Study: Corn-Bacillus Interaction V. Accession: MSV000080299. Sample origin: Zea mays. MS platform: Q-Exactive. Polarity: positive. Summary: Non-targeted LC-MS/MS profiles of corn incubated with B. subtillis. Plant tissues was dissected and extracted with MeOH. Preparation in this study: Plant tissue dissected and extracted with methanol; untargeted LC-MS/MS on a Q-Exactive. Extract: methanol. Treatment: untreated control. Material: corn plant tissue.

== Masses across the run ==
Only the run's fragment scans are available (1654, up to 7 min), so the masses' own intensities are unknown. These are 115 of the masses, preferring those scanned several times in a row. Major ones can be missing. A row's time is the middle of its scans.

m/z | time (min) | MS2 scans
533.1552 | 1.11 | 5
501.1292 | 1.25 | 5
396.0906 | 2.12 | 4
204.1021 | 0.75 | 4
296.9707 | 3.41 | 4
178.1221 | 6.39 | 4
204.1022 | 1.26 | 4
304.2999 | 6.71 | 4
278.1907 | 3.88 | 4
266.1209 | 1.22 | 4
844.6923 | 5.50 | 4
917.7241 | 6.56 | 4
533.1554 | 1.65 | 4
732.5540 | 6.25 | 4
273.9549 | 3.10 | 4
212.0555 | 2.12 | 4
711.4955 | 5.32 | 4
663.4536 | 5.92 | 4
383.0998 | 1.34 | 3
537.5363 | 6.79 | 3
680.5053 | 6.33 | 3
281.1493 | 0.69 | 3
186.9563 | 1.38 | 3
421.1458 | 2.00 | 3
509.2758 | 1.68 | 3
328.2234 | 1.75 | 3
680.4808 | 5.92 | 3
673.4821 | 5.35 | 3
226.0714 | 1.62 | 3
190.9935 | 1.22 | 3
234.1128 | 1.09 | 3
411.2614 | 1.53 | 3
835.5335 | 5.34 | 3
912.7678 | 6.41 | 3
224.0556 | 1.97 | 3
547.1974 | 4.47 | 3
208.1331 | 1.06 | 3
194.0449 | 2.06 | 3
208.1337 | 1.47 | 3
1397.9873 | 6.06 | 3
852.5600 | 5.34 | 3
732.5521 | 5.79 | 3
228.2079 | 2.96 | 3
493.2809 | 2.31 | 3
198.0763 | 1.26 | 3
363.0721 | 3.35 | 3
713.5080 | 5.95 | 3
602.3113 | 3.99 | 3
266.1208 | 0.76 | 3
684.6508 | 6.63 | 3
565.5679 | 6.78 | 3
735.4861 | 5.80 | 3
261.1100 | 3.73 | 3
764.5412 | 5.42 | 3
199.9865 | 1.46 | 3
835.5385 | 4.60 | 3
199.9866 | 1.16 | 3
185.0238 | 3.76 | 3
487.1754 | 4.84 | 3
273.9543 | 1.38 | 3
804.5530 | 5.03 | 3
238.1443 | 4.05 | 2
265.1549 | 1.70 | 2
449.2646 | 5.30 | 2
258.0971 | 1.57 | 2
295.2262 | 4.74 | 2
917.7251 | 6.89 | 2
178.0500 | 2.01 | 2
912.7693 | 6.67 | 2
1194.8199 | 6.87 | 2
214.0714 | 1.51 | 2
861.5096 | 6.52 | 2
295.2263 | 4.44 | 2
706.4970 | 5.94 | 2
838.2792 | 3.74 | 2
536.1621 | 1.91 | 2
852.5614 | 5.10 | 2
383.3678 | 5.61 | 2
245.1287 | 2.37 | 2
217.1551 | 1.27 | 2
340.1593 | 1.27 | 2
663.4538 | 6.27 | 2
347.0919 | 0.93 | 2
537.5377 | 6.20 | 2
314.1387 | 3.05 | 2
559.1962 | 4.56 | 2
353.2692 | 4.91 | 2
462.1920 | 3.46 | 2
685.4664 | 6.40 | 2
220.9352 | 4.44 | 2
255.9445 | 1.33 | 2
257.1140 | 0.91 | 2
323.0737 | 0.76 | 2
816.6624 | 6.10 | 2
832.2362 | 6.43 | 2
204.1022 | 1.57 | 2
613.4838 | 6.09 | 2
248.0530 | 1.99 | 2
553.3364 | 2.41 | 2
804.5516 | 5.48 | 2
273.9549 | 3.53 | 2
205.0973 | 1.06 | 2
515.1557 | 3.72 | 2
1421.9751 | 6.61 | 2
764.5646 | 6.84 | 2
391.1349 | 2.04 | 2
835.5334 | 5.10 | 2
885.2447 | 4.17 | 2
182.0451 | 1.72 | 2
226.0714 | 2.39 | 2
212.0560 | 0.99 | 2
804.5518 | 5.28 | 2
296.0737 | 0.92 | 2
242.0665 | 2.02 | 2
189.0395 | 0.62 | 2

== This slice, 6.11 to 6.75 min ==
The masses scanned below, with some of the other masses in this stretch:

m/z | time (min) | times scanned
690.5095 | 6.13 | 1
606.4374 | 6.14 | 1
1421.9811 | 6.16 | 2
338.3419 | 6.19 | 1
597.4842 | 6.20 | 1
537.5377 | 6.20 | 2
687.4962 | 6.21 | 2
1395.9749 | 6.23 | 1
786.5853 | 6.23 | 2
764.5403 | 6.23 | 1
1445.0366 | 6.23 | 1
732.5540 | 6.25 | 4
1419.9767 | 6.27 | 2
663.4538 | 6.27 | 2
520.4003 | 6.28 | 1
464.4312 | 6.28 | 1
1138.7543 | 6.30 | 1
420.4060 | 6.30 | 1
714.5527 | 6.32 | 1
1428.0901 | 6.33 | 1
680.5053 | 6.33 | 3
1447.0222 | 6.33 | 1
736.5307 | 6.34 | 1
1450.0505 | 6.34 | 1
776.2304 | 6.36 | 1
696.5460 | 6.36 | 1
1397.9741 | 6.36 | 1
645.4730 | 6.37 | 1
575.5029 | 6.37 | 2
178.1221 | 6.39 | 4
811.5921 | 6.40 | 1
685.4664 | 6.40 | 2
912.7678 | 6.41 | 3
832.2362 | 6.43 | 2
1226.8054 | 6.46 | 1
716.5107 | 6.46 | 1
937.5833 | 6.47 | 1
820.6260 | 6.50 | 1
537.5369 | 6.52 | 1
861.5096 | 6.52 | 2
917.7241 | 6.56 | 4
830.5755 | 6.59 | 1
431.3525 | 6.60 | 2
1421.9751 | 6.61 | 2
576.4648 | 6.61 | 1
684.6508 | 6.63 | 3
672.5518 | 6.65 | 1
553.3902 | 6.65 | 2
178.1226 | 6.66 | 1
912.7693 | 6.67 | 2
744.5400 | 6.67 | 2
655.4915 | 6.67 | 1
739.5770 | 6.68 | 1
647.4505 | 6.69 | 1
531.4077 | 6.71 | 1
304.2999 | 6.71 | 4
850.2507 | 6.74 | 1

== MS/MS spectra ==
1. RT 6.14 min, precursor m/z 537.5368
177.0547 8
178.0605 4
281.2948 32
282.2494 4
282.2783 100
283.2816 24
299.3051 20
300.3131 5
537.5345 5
Tentatively N-[2-(hexadecanoylamino)ethyl]hexadecanamide, CCCCCCCCCCCCCCCC(=O)NCCNC(=O)CCCCCCCCCCCCCCC or a related isomer (C34H68N2O2, [M+H]+). Confidence 0.68.
Fragment ions:
  m/z 537.5345 precursor
  m/z 299.3051 C18H39N2O+
  m/z 282.2783 C18H36NO+
  m/z 281.2948 C18H37N2+

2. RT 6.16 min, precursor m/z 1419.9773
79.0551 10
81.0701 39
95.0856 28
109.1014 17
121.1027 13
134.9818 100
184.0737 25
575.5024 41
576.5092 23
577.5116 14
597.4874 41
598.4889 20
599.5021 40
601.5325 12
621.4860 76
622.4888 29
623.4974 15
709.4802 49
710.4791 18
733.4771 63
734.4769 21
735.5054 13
By mass alone: 109.1014 C8H13+, 95.0856 C7H11+, 81.0701 C6H9+. No formula scored well. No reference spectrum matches.

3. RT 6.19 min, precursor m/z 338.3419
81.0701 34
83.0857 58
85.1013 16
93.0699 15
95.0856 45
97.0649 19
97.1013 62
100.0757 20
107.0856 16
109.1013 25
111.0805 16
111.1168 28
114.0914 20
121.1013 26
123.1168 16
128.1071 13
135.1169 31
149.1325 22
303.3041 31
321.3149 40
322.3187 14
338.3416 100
Likely formula C22H43NO ([M+H]+, ion C22H44NO+). Confidence 0.98. Class: Fatty Acyls.
Fragment ions:
  m/z 338.3416 precursor
  m/z 321.3149 C22H41O+ loss of NH3
  m/z 303.3041 C22H39+ loss of H2O + NH3
  m/z 149.1325 C11H17+
  m/z 135.1169 C10H15+
  m/z 128.1071 C7H14NO+
  m/z 123.1168 C9H15+
  m/z 121.1013 C9H13+
  m/z 114.0914 C6H12NO+
  m/z 111.1168 C8H15+
  m/z 111.0805 C7H11O+
  m/z 109.1013 C8H13+
  m/z 107.0856 C8H11+
  m/z 100.0757 C5H10NO+
  m/z 97.1013 C7H13+
  m/z 97.0649 C6H9O+
  m/z 95.0856 C7H11+
  m/z 93.0699 C7H9+
  m/z 85.1013 C6H13+
  m/z 83.0857 C6H11+
  m/z 81.0701 C6H9+

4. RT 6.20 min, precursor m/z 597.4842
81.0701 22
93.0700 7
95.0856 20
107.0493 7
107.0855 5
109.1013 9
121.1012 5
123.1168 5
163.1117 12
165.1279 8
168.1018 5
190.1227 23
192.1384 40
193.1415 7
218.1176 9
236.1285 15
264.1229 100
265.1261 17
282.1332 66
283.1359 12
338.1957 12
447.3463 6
By mass alone: 165.1279 C11H17O+, 123.1168 C9H15+, 121.1012 C9H13+, 109.1013 C8H13+, 107.0855 C8H11+, 107.0493 C7H7O+, 95.0856 C7H11+, 93.0700 C7H9+, 81.0701 C6H9+. No formula scored well. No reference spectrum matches.

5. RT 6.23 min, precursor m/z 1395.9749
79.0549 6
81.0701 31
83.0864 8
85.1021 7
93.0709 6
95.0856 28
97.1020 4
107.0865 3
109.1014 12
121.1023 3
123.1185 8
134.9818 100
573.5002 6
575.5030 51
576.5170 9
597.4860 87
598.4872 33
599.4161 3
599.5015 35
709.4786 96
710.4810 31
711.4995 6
Composition C76H142NaO16P2+; not identified further. Another ion of the same compound would help confirm this. Much of the strong signal is not assigned to this ion.

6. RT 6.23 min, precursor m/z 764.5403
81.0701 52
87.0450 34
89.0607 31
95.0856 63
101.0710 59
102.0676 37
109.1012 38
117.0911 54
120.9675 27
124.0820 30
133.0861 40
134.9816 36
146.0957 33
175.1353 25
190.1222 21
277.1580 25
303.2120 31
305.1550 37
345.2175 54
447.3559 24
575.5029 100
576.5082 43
Ion formula probably C40H79NO10P+. This scan alone may not settle the call. Confidence 0.60.
Fragment ions:
  m/z 575.5029 C37H67O4+
  m/z 345.2175 C18H34O4P+
  m/z 305.1550 C21H21O2+
  m/z 303.2120 C23H27+
  m/z 277.1580 C20H21O+
  m/z 190.1222 C12H16NO+
  m/z 175.1353 C12H17N+•
  m/z 117.0911 C6H13O2+
  m/z 109.1012 C8H13+
  m/z 95.0856 C7H11+
  m/z 87.0450 C4H7O2+
  m/z 81.0701 C6H9+

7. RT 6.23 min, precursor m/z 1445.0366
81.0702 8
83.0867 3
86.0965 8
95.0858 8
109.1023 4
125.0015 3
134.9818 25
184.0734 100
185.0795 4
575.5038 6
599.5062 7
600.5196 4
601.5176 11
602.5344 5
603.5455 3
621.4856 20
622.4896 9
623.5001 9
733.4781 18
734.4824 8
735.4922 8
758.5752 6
By mass alone: 95.0858 C7H11+, 86.0965 C5H12N+, 81.0702 C6H9+. No formula scored well. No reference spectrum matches.

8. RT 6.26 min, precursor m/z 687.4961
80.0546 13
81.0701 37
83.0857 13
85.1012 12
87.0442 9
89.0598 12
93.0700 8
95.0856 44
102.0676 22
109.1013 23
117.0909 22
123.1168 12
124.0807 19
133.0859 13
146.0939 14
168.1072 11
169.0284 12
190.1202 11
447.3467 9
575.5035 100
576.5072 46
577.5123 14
Likely formula C38H71O8P ([M+H]+, ion C38H72O8P+). Confidence 0.85.
Chance of each structure for C38H71O8P [M+H]+:
  CCCCCC=CCC=CCCCCCCCC(=O)OC(COC(=O)CCCCCCCCCCCCCCC)COP(=O)(O)OC (21%)
  CCCCCCCC=CCCCCCCCC(=O)OCC(COP(=O)(O)OC)OC(=O)CCCCCCCC=CCCCCCCC (5%)
  none of these (74%)
Fragment ions:
  m/z 575.5035 C37H67O4+
  m/z 447.3467 C28H47O4+
  m/z 123.1168 C9H15+
  m/z 117.0909 C6H13O2+
  m/z 109.1013 C8H13+
  m/z 95.0856 C7H11+
  m/z 93.0700 C7H9+
  m/z 87.0442 C4H7O2+
  m/z 85.1012 C6H13+
  m/z 83.0857 C6H11+
  m/z 81.0701 C6H9+

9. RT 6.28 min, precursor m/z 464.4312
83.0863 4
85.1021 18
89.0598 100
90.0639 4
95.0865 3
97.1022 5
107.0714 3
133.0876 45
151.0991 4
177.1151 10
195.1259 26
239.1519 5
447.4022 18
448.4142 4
Likely formula C26H54O5 ([M+NH4]+, ion C26H58NO5+). This scan alone may not settle the call. Confidence 0.87.
Chance of each structure for C26H54O5 [M+NH4]+:
  2-[2-[2-(2-octadecoxyethoxy)ethoxy]ethoxy]ethanol, CCCCCCCCCCCCCCCCCCOCCOCCOCCOCCO (28%)
  none of these (72%)
Fragment ions:
  m/z 97.1022 C7H13+
  m/z 85.1021 C6H13+
  m/z 83.0863 C6H11+

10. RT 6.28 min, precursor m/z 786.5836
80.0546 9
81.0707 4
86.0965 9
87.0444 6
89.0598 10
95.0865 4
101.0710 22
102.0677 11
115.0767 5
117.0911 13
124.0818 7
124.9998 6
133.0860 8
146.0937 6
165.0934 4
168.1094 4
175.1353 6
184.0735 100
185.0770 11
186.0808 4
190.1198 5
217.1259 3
By mass alone: 133.0860 C6H13O3+, 117.0911 C6H13O2+, 101.0710 C4H9N2O+, 89.0598 C4H9O2+, 87.0444 C4H7O2+, 86.0965 C5H12N+. No formula scored well. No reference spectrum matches.

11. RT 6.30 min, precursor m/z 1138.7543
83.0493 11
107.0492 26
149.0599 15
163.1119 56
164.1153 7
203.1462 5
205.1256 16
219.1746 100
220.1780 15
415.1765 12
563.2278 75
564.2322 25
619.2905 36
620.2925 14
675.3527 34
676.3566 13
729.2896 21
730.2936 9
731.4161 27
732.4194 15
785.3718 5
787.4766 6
Ion formula probably C69H104NO12+. Confidence 0.55.
Chance of each structure for C69H100O12 [M+NH4]+:
  CC(C)(C)c1cc(CCC(=O)OC(OC(=O)CCc2cc(C(C)(C)C)c(O)c(C(C)(C)C)c2)(OC(=O)CCc2cc(C(C)(C)C)c(O)c(C(C)(C)C)c2)OC(=O)CCc2cc(C(C)(C)C)c(O)c(C(C)(C)C)c2)cc(C(C)(C)C)c1O (11%)
  CC(C)(C)c1cc(CCC(=O)OCC(COC(=O)CCc2cc(C(C)(C)C)c(O)c(C(C)(C)C)c2)(COC(=O)CCc2cc(C(C)(C)C)c(O)c(C(C)(C)C)c2)COC(=O)CCc2cc(C(C)(C)C)c(O)c(C(C)(C)C)c2)ccc1O (9%)
  none of these (80%)
Fragment ions:
  m/z 787.4766 C48H67O9+
  m/z 731.4161 C44H59O9+
  m/z 729.2896 C41H45O12+
  m/z 675.3527 C40H51O9+
  m/z 415.1765 C23H27O7+
  m/z 219.1746 C15H23O+
  m/z 163.1119 C11H15O+
  m/z 149.0599 C9H9O2+
  m/z 107.0492 C7H7O+
  m/z 83.0493 C5H7O+

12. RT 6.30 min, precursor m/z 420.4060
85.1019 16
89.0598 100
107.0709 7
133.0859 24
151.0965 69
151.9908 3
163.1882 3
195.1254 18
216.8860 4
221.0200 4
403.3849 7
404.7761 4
Tentatively 2-[2-(2-octadecoxyethoxy)ethoxy]ethanol, CCCCCCCCCCCCCCCCCCOCCOCCOCCO or a related isomer (C24H50O4, [M+NH4]+). Confidence 0.64.
Fragment ions:
  m/z 151.0965 C6H15O4+
  m/z 107.0709 C4H11O3+
  m/z 85.1019 C6H13+

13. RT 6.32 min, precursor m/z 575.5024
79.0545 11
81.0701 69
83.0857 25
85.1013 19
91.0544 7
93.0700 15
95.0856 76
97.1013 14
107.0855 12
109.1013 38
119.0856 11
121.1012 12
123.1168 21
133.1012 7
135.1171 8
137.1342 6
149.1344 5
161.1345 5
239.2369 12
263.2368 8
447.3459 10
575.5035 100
Ion formula probably C37H67O4+. The call may need more than this one scan. Confidence 0.55.
Fragment ions:
  m/z 575.5035 precursor
  m/z 447.3459 C28H47O4+
  m/z 263.2368 C18H31O+
  m/z 239.2369 C16H31O+
  m/z 135.1171 C10H15+
  m/z 133.1012 C10H13+
  m/z 123.1168 C9H15+
  m/z 121.1012 C9H13+
  m/z 119.0856 C9H11+
  m/z 109.1013 C8H13+
  m/z 107.0855 C8H11+
  m/z 97.1013 C7H13+
  m/z 95.0856 C7H11+
  m/z 93.0700 C7H9+
  m/z 91.0544 C7H7+
  m/z 85.1013 C6H13+
  m/z 83.0857 C6H11+
  m/z 81.0701 C6H9+
  m/z 79.0545 C6H7+

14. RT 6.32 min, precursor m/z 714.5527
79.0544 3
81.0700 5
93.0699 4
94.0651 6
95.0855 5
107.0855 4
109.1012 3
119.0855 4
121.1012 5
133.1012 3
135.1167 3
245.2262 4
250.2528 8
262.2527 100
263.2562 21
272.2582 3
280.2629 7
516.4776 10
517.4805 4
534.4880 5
A weak lead: HexCer 34:2;O3, C40H75NO9, [M+H]+. Confidence 0.65.
Fragment ions:
  m/z 534.4880 C34H64NO3+
  m/z 516.4776 C34H62NO2+
  m/z 280.2629 C18H34NO+
  m/z 262.2527 C18H32N+
  m/z 250.2528 C17H32N+
  m/z 121.1012 C9H13+
  m/z 95.0855 C7H11+
  m/z 94.0651 C6H8N+
  m/z 93.0699 C7H9+
  m/z 81.0700 C6H9+

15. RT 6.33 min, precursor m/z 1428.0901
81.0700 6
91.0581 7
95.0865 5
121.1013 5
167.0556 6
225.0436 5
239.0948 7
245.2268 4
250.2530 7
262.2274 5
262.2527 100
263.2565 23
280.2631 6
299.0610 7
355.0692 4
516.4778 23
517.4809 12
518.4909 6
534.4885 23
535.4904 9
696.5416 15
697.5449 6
A weak lead: HexCer 34:2;O3, C40H75NO9, [2M+H]+. Another ion of the same compound would help confirm this. Confidence 0.84.
Fragment ions:
  m/z 517.4809 C31H65O5+
  m/z 516.4778 C34H62NO2+
  m/z 280.2631 C18H34NO+
  m/z 262.2527 C18H32N+
  m/z 250.2530 C17H32N+
  m/z 245.2268 C18H29+
  m/z 167.0556 C5H11O6+
  m/z 121.1013 C9H13+
  m/z 95.0865 C7H11+
  m/z 81.0700 C6H9+

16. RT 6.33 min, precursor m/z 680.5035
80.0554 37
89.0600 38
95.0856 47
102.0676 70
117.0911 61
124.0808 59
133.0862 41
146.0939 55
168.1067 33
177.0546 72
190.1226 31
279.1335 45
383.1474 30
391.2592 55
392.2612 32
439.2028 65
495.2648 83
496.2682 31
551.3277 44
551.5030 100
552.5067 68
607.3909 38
By mass alone: 133.0862 C6H13O3+, 117.0911 C6H13O2+, 95.0856 C7H11+, 89.0600 C4H9O2+. No formula scored well. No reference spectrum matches.

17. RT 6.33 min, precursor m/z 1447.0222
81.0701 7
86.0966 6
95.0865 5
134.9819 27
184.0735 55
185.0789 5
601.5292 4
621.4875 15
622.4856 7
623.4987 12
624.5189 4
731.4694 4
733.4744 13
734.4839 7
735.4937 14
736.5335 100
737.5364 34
By mass alone: 86.0966 C5H12N+, 81.0701 C6H9+. No formula scored well. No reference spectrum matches.

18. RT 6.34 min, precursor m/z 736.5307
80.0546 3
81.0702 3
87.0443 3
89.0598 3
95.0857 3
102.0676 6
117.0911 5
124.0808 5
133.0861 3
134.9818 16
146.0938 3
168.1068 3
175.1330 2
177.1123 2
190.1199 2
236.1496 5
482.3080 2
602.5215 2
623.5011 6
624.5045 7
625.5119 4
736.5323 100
Ion formula probably C40H75NNaO9+. Confidence 0.85. Class: Sphingolipids. This scan alone may not settle the call.
Fragment ions:
  m/z 736.5323 precursor
  m/z 624.5045 C33H70NO9+
  m/z 482.3080 C24H45NNaO7+
  m/z 236.1496 C10H22NO5+
  m/z 190.1199 C10H17NNaO+
  m/z 175.1330 C9H19O3+
  m/z 146.0938 C8H13NNa+
  m/z 117.0911 C6H13O2+
  m/z 95.0857 C7H11+
  m/z 87.0443 C4H7O2+
  m/z 81.0702 C6H9+

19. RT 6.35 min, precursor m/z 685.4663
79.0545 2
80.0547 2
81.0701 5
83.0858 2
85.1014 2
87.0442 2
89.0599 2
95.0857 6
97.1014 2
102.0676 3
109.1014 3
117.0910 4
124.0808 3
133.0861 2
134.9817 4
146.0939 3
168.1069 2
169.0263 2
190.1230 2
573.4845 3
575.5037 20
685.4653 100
By mass alone: 133.0861 C6H13O3+, 117.0910 C6H13O2+, 109.1014 C8H13+, 97.1014 C7H13+, 95.0857 C7H11+, 89.0599 C4H9O2+, 87.0442 C4H7O2+, 85.1014 C6H13+, 83.0858 C6H11+, 81.0701 C6H9+, 79.0545 C6H7+. No formula scored well. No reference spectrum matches.

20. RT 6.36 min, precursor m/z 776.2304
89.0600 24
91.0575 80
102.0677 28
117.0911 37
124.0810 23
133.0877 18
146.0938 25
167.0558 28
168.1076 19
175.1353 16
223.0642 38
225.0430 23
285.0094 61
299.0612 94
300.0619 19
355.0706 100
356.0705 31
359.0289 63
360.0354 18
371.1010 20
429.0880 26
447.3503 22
Reads as siloxane background ion. Confidence 0.95.

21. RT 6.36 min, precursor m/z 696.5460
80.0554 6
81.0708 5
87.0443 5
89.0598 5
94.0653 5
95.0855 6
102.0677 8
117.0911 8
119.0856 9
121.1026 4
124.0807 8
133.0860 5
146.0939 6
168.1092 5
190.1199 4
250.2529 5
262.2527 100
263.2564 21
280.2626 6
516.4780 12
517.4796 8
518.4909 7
A weak lead: HexCer 34:3;O2, C40H73NO8, [M+H]+. Confidence 0.52.
Fragment ions:
  m/z 517.4796 C38H61+
  m/z 516.4780 C34H62NO2+
  m/z 280.2626 C18H34NO+
  m/z 262.2527 C18H32N+
  m/z 250.2529 C17H32N+
  m/z 119.0856 C9H11+
  m/z 117.0911 C6H13O2+
  m/z 95.0855 C7H11+
  m/z 94.0653 C6H8N+
  m/z 87.0443 C4H7O2+
  m/z 81.0708 C6H9+

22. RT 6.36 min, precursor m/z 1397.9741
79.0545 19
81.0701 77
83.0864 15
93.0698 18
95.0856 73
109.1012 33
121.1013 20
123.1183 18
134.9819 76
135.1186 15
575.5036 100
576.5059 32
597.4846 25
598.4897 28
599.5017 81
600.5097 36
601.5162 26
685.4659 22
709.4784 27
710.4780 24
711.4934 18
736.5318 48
By mass alone: 121.1013 C9H13+, 109.1012 C8H13+, 95.0856 C7H11+, 93.0698 C7H9+, 81.0701 C6H9+, 79.0545 C6H7+. No formula scored well. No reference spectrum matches.

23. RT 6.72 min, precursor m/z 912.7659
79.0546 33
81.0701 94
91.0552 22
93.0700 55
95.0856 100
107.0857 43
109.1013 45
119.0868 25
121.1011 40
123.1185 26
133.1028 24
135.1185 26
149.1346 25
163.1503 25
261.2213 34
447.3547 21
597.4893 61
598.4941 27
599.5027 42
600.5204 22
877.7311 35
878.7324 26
Composition C57H102NO7+; not identified further. Confidence 0.92. Class: Glycerolipids.
Fragment ions:
  m/z 878.7324 C57H98O6+•
  m/z 877.7311 C57H97O6+ loss of H2O + NH3
  m/z 600.5204 C35H70NO6+
  m/z 599.5027 C39H67O4+
  m/z 597.4893 C39H65O4+
  m/z 261.2213 C18H29O+
  m/z 121.1011 C9H13+
  m/z 109.1013 C8H13+
  m/z 107.0857 C8H11+
  m/z 95.0856 C7H11+
  m/z 93.0700 C7H9+
  m/z 91.0552 C7H7+
  m/z 81.0701 C6H9+
  m/z 79.0546 C6H7+

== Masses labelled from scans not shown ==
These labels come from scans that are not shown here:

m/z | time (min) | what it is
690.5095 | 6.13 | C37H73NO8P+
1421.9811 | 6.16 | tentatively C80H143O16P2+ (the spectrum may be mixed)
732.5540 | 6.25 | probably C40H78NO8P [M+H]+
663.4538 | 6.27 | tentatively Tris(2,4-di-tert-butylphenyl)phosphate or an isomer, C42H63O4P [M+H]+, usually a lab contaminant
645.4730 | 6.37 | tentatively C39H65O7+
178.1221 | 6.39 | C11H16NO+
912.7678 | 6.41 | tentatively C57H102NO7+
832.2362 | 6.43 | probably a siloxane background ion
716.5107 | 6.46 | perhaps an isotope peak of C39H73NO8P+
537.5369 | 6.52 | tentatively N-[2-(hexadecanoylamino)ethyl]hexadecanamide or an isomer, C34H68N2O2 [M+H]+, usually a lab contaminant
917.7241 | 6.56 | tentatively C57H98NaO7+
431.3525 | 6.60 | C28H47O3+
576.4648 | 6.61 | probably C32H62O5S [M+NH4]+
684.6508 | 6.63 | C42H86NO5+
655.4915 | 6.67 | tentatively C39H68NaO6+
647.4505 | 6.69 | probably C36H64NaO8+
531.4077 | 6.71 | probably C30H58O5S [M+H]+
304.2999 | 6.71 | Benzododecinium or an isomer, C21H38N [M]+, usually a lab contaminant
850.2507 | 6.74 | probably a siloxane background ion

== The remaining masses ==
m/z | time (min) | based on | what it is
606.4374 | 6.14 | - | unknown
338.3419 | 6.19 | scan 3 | probably C22H43NO [M+H]+
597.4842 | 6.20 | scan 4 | unknown
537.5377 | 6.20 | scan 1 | tentatively N-[2-(hexadecanoylamino)ethyl]hexadecanamide or an isomer, C34H68N2O2 [M+H]+, usually a lab contaminant
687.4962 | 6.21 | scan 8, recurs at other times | probably C38H71O8P [M+H]+ (perhaps background, or a peak's tail)
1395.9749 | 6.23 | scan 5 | probably C76H142NaO16P2+ (the spectrum may be mixed)
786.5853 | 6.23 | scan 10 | unknown
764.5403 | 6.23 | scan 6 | tentatively C40H79NO10P+
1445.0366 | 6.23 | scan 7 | unknown
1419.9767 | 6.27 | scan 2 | unknown
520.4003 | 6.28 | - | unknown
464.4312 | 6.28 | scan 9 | probably C26H54O5 [M+NH4]+
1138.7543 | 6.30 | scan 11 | tentatively C69H104NO12+
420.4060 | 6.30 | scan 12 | tentatively 2-[2-(2-octadecoxyethoxy)ethoxy]ethanol or an isomer, C24H50O4 [M+NH4]+, usually a lab contaminant
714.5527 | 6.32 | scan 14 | tentatively HexCer 34:2;O3, C40H75NO9 [M+H]+
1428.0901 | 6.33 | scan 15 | tentatively HexCer 34:2;O3, C40H75NO9 [2M+H]+
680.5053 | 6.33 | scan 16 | unknown
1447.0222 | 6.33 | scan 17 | unknown
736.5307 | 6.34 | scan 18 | tentatively C40H75NNaO9+
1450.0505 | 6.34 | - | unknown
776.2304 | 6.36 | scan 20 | probably a siloxane background ion
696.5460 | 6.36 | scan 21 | tentatively HexCer 34:3;O2, C40H73NO8 [M+H]+
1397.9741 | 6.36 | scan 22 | unknown
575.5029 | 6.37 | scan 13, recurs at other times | tentatively C37H67O4+ (perhaps background, or a peak's tail)
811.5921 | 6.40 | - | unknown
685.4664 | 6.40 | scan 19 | unknown
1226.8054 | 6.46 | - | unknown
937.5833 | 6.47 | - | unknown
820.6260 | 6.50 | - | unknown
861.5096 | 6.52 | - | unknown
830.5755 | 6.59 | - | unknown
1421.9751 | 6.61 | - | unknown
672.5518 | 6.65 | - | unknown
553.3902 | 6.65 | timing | probably [M+Na]+ of the molecule that gives 531.4077 (C30H58O5S)
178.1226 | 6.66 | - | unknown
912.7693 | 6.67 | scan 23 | C57H102NO7+
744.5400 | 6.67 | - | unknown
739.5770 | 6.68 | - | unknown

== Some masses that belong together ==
- At 6.71 min, 2 masses probably come from one molecule, C30H58O5S: 531.4077 [M+H]+ and 553.3902 [M+Na]+.